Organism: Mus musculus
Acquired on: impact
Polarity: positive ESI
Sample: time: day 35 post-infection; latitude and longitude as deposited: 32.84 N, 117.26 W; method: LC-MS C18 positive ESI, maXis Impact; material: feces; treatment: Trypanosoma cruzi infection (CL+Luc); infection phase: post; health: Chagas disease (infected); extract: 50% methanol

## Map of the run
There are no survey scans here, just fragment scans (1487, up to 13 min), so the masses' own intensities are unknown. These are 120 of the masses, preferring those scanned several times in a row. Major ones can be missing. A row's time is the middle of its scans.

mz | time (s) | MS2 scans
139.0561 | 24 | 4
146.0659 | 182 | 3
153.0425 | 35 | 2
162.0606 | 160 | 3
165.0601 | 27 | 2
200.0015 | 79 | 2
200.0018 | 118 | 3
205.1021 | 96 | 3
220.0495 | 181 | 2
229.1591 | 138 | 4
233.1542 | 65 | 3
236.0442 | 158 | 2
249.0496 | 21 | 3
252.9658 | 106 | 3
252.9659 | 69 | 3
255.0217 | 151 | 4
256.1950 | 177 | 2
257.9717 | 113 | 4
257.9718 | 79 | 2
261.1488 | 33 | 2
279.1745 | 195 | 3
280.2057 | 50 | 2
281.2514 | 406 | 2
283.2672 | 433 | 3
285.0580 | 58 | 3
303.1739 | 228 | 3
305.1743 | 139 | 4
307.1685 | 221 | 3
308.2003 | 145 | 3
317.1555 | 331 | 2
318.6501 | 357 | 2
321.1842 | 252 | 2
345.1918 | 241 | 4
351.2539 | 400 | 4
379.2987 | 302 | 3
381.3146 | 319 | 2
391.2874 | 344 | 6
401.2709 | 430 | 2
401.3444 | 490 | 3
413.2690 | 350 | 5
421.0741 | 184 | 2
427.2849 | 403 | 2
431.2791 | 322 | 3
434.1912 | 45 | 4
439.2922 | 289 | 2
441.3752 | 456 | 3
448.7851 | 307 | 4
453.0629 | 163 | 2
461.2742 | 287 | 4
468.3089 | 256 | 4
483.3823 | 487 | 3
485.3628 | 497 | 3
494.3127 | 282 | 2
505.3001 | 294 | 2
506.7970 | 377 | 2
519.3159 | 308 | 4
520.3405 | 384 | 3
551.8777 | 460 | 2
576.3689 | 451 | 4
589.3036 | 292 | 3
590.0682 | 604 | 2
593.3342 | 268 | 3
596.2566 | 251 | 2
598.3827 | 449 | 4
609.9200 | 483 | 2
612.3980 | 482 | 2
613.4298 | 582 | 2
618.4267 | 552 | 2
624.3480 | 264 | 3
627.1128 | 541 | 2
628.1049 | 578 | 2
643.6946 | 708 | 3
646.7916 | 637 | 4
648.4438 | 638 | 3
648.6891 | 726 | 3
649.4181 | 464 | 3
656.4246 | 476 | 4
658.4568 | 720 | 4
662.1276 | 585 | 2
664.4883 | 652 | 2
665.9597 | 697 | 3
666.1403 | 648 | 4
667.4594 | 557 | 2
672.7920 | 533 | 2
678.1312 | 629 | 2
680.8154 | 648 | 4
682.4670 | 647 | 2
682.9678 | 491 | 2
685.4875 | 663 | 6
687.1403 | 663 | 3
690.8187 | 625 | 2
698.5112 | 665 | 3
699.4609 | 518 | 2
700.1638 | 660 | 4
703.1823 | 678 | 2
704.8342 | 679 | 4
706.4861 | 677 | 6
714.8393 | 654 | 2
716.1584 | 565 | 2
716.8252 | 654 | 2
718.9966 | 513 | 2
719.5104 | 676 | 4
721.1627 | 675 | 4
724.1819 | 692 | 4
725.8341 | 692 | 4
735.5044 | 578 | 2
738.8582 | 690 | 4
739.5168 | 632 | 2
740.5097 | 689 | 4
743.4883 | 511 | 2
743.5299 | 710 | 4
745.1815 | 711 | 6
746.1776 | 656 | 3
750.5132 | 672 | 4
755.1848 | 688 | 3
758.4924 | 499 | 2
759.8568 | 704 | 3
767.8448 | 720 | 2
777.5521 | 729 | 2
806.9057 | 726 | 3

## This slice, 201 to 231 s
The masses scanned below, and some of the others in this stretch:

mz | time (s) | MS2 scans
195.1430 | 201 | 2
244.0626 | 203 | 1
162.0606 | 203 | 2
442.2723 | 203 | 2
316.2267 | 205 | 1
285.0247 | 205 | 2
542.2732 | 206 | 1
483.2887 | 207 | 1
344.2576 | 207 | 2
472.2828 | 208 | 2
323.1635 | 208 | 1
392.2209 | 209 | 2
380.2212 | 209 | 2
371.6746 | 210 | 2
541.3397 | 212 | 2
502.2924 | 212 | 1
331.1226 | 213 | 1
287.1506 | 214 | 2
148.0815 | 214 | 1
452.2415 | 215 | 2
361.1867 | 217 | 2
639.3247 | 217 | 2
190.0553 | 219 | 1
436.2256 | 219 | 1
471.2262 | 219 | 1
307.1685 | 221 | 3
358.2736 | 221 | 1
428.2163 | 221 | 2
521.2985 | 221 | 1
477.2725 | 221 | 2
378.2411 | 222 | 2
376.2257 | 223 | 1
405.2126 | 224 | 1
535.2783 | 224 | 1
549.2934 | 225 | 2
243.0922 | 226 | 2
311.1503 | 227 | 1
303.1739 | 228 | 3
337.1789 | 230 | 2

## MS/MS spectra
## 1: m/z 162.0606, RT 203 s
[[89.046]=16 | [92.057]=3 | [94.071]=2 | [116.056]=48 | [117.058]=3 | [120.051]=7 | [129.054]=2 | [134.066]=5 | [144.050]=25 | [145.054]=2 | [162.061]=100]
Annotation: Ion formula probably C6H12NO2S+. A better scan would help confirm this.

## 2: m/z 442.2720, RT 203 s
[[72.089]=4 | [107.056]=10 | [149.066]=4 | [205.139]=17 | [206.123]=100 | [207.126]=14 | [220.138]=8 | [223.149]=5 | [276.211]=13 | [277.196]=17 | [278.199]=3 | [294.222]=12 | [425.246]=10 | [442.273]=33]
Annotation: Ion formula probably C25H36N3O4+. A better scan would help confirm this. Some main peaks are unassigned, so the spectrum may be mixed.

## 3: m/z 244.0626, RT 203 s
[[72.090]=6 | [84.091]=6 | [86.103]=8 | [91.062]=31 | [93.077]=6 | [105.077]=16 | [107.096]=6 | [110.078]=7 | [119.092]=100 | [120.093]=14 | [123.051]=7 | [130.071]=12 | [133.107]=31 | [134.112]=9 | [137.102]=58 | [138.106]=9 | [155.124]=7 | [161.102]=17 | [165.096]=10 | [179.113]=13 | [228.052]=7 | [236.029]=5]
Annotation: Ion formula probably C8H15NNaO4S+. This ion alone may not settle the call.

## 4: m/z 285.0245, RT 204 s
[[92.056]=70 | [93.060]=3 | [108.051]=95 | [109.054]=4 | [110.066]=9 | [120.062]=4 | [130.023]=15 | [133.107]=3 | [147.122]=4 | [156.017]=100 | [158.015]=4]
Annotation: Ion formula probably C10H10ClN4O2S+. A better scan would help confirm this. Some main peaks are unassigned, so the spectrum may be mixed.

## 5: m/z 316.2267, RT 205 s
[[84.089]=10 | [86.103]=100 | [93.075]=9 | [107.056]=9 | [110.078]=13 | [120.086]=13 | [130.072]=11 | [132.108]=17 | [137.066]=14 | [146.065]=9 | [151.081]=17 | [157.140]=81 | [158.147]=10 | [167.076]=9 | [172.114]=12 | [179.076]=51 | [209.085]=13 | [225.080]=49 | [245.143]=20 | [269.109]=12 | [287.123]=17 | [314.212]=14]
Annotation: Ion formula probably C15H30N3O4+. A better scan would help confirm this. Some main peaks are unassigned, so the spectrum may be mixed.

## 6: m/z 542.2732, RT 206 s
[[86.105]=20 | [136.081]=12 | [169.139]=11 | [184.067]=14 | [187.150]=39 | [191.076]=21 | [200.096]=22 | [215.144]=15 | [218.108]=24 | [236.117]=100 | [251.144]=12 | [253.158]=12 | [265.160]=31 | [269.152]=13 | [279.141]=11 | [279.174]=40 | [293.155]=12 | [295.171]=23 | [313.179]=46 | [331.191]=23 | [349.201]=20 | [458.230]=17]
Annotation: Likely formula C25H39N3O10 ([M+H]+, ion C25H40N3O10+). Confidence 0.79.
Peak assignments:
  187.150 C14H19+
  215.144 C15H19O+
  251.144 C18H19O+
  265.160 C19H21O+
  269.152 C13H21N2O4+
  279.141 C19H19O2+
  293.155 C20H21O2+
  295.171 C20H23O2+
  313.179 C15H25N2O5+
  458.230 C24H32N3O6+
Chance of each structure for C25H39N3O10 [M+H]+:
  11% CC(C)CC(NC(=O)C(NCC(=O)C(O)C(O)C(O)CO)C(C)O)C(=O)NC(Cc1ccccc1)C(=O)O (in silico)
  7% CCC(C)C(NC(=O)C(NCC(=O)C(O)C(O)C(O)CO)C(C)O)C(=O)NC(Cc1ccccc1)C(=O)O (in silico)
  82% other

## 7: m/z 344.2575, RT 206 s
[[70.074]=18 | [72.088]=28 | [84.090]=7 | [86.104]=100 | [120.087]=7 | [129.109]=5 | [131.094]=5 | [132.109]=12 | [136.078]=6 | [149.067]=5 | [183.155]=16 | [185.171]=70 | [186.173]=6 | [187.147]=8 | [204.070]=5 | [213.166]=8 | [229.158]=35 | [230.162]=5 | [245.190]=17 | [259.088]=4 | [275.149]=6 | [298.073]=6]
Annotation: Ion formula probably C17H34N3O4+. A better scan would help confirm this. Some main peaks are unassigned, so the spectrum may be mixed.

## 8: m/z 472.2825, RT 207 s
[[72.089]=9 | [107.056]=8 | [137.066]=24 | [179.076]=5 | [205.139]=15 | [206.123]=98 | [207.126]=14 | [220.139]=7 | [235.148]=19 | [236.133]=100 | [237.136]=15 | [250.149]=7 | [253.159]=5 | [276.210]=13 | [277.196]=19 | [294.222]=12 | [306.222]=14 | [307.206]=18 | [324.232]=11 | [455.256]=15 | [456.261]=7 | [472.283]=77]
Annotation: Ion formula probably C26H38N3O5+. Confidence 0.64.
Peak assignments:
  235.148 C18H19+
  253.159 C18H21O+
  277.196 C21H25+
  455.256 C26H35N2O5+ loss of NH3
  472.283 C26H38N3O5+ (precursor)
Chance of each structure for C26H37N3O5 [M+H]+:
  7% COc1cc(CCC(=O)NCCCN(CCCCN)C(=O)CCc2ccc(O)cc2)ccc1O (in silico)
  3% COc1cc(CCC(=O)NCCCCNCCCNC(=O)CCc2ccc(O)cc2)ccc1O (in silico)
  90% other

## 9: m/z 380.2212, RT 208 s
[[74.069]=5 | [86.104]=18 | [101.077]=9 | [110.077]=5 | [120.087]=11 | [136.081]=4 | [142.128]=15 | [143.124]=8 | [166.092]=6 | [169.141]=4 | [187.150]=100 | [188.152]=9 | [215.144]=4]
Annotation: Likely formula C19H29N3O5 ([M+H]+, ion C19H30N3O5+). Confidence 0.91.
Peak assignments:
  187.150 C14H19+
Chance of each structure for C19H29N3O5 [M+H]+:
  12% Thr-Leu-Phe, CC(C)CC(NC(=O)C(N)C(C)O)C(=O)NC(Cc1ccccc1)C(=O)O
  11% Thr-Ile-Phe, CCC(C)C(NC(=O)C(N)C(C)O)C(=O)NC(Cc1ccccc1)C(=O)O
  77% other

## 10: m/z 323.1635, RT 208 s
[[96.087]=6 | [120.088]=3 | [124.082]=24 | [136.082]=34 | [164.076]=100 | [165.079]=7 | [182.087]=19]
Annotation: Ion formula C16H23N2O5+; adduct and structure open. A better scan would help confirm this. Some main peaks are unassigned, so the spectrum may be mixed.

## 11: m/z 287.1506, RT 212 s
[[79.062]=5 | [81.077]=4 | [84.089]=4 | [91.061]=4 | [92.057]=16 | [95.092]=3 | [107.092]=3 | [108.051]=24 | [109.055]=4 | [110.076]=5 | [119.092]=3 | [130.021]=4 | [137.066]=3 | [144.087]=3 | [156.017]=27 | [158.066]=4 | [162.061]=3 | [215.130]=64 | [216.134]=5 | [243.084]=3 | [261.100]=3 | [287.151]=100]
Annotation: Ion formula probably C12H24NaO6+. A better scan would help confirm this.

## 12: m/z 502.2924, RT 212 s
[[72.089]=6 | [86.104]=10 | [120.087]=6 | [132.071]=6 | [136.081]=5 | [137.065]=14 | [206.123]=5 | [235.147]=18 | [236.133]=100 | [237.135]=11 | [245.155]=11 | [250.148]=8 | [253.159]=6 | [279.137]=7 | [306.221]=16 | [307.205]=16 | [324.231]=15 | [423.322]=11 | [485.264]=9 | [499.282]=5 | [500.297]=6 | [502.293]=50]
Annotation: Likely formula C27H39N3O6 ([M+H]+, ion C27H40N3O6+). A better scan would help confirm this. Confidence 0.89.
Peak assignments:
  245.155 C16H21O2+
  253.159 C18H21O+
  279.137 C14H19N2O4+
  485.264 C27H37N2O6+ loss of NH3
  502.293 C27H40N3O6+ (precursor)
Chance of each structure for C27H39N3O6 [M+H]+:
  13% COc1cc(CCC(=O)NCCCCNCCCNC(=O)CCc2ccc(O)c(OC)c2)ccc1O (in silico)
  3% COc1ccc(CCC(=O)NCCCCNCCCNC(=O)CCc2ccc(OC)c(O)c2)cc1O (in silico)
  84% other

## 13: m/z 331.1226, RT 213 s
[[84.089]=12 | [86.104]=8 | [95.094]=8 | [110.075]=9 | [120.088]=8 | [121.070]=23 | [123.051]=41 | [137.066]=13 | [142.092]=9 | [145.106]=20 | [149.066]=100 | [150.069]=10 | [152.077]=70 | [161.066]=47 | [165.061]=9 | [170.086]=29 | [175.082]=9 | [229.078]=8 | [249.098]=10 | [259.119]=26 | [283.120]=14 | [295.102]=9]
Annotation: Mass differences fit CH4S to 283.120. Formula: undetermined. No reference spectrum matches.

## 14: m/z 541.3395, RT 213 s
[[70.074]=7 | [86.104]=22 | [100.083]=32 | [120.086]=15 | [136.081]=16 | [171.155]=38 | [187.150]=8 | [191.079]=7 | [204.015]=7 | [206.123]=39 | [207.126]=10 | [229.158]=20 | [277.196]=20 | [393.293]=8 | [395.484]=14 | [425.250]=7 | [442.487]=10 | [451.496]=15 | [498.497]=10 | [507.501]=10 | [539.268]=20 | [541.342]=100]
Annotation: Ion formula probably C30H45N4O5+. A better scan would help confirm this.

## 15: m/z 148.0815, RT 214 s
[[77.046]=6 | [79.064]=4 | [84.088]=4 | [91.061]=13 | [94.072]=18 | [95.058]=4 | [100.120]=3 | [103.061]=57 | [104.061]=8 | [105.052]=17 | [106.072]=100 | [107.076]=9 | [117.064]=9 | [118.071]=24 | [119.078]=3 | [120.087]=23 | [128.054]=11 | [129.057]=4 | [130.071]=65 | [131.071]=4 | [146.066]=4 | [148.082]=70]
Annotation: Mass differences fit H2O to 130.071, CO to 120.087, CH2O to 118.071, C2H2O to 106.072. Formula: undetermined. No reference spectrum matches.

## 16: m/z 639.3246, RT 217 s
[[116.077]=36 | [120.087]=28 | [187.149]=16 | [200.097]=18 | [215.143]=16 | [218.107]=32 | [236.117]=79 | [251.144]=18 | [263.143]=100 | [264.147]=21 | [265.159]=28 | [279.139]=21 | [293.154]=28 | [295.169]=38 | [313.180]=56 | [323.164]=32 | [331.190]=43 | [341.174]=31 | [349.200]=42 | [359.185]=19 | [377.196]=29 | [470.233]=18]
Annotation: Ion formula probably C30H47N4O11+. Confidence 0.64.
Peak assignments:
  187.149 C14H19+
  251.144 C18H19O+
  263.143 C19H19O+
  279.139 C19H19O2+
Chance of each structure for C30H46N4O11 [M+H]+:
  14% CC(C)CC(NC(=O)C(NCC(=O)C(O)C(O)C(O)CO)C(C)O)C(=O)NC(Cc1ccccc1)C(=O)N1CCCC1C(=O)O (in silico)
  86% other

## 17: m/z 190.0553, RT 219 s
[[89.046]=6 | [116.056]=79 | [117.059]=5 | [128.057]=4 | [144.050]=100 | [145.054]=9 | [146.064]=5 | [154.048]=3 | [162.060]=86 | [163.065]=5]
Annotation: Ion formula probably C7H12NO3S+. A better scan would help confirm this.

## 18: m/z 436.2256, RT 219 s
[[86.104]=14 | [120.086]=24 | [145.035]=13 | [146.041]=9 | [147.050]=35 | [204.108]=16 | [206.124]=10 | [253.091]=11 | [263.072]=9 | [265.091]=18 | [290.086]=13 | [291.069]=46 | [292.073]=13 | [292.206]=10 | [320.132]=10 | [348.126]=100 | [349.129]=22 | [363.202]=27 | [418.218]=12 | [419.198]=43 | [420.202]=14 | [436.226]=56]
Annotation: Ion formula probably C25H30N3O4+. A better scan would help confirm this.

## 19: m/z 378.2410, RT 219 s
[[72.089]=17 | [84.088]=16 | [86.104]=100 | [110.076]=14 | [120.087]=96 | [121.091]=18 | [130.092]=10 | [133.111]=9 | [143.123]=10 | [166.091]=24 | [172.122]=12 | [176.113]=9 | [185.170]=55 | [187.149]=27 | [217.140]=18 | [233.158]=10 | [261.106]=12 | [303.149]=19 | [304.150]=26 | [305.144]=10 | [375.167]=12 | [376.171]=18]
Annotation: Ion formula probably C20H32N3O4+. Some main peaks are unassigned, so the spectrum may be mixed.

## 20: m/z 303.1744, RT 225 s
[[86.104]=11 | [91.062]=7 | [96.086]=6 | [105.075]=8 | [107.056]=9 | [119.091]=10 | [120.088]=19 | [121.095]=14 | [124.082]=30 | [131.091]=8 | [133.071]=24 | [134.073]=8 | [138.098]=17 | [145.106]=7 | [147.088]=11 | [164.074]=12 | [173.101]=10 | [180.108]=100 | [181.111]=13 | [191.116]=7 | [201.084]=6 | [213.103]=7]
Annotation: Ion formula probably C17H23N2O3+. A better scan would help confirm this. Some main peaks are unassigned, so the spectrum may be mixed.

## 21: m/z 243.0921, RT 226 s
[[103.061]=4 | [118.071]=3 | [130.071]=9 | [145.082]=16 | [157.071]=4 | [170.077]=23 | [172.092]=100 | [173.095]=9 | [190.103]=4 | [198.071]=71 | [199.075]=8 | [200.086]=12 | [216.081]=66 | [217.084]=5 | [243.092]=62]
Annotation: Ion formula probably C17H11N2+. Possibly formed in the source. Some main peaks are unassigned, so the spectrum may be mixed.

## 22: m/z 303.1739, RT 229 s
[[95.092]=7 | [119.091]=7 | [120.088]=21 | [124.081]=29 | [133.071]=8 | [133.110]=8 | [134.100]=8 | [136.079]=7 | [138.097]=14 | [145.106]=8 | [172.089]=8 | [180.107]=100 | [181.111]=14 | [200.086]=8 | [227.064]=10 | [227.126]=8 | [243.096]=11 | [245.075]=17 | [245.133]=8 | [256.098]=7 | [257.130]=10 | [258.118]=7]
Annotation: Ion formula probably C17H23N2O3+. A better scan would help confirm this. Some main peaks are unassigned, so the spectrum may be mixed.

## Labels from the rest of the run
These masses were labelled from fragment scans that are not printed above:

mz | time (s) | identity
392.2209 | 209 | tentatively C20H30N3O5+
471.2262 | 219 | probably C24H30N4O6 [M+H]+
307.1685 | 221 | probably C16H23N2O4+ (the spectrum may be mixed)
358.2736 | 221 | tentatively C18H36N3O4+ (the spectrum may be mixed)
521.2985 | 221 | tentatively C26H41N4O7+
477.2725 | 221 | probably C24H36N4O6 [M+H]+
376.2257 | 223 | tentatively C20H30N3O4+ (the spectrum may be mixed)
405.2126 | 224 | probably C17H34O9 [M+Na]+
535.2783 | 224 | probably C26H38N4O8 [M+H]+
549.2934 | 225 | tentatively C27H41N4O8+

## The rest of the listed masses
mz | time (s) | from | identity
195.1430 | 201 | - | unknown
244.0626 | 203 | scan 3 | tentatively C8H15NNaO4S+
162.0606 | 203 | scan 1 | tentatively C6H12NO2S+
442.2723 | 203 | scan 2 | tentatively C25H36N3O4+ (the spectrum may be mixed)
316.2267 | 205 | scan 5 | tentatively C15H30N3O4+ (the spectrum may be mixed)
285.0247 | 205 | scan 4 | tentatively C10H10ClN4O2S+ (the spectrum may be mixed)
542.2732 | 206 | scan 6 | probably C25H39N3O10 [M+H]+
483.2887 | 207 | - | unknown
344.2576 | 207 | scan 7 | tentatively C17H34N3O4+ (the spectrum may be mixed)
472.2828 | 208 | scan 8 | tentatively C26H38N3O5+
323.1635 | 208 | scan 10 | probably C16H23N2O5+ (the spectrum may be mixed)
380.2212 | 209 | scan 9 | probably C19H29N3O5 [M+H]+
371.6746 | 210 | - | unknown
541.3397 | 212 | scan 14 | tentatively C30H45N4O5+
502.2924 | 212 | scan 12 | probably C27H39N3O6 [M+H]+
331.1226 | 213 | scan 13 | unknown
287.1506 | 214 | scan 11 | tentatively C12H24NaO6+
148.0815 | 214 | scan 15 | unknown
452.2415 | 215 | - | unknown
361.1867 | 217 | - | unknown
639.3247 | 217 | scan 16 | tentatively C30H47N4O11+
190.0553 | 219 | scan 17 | tentatively C7H12NO3S+
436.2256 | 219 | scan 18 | tentatively C25H30N3O4+
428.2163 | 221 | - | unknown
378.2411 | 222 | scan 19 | tentatively C20H32N3O4+ (the spectrum may be mixed)
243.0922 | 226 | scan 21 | tentatively C17H11N2+ (the spectrum may be mixed)
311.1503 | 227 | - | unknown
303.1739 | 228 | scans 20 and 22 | tentatively C17H23N2O3+ (the spectrum may be mixed)
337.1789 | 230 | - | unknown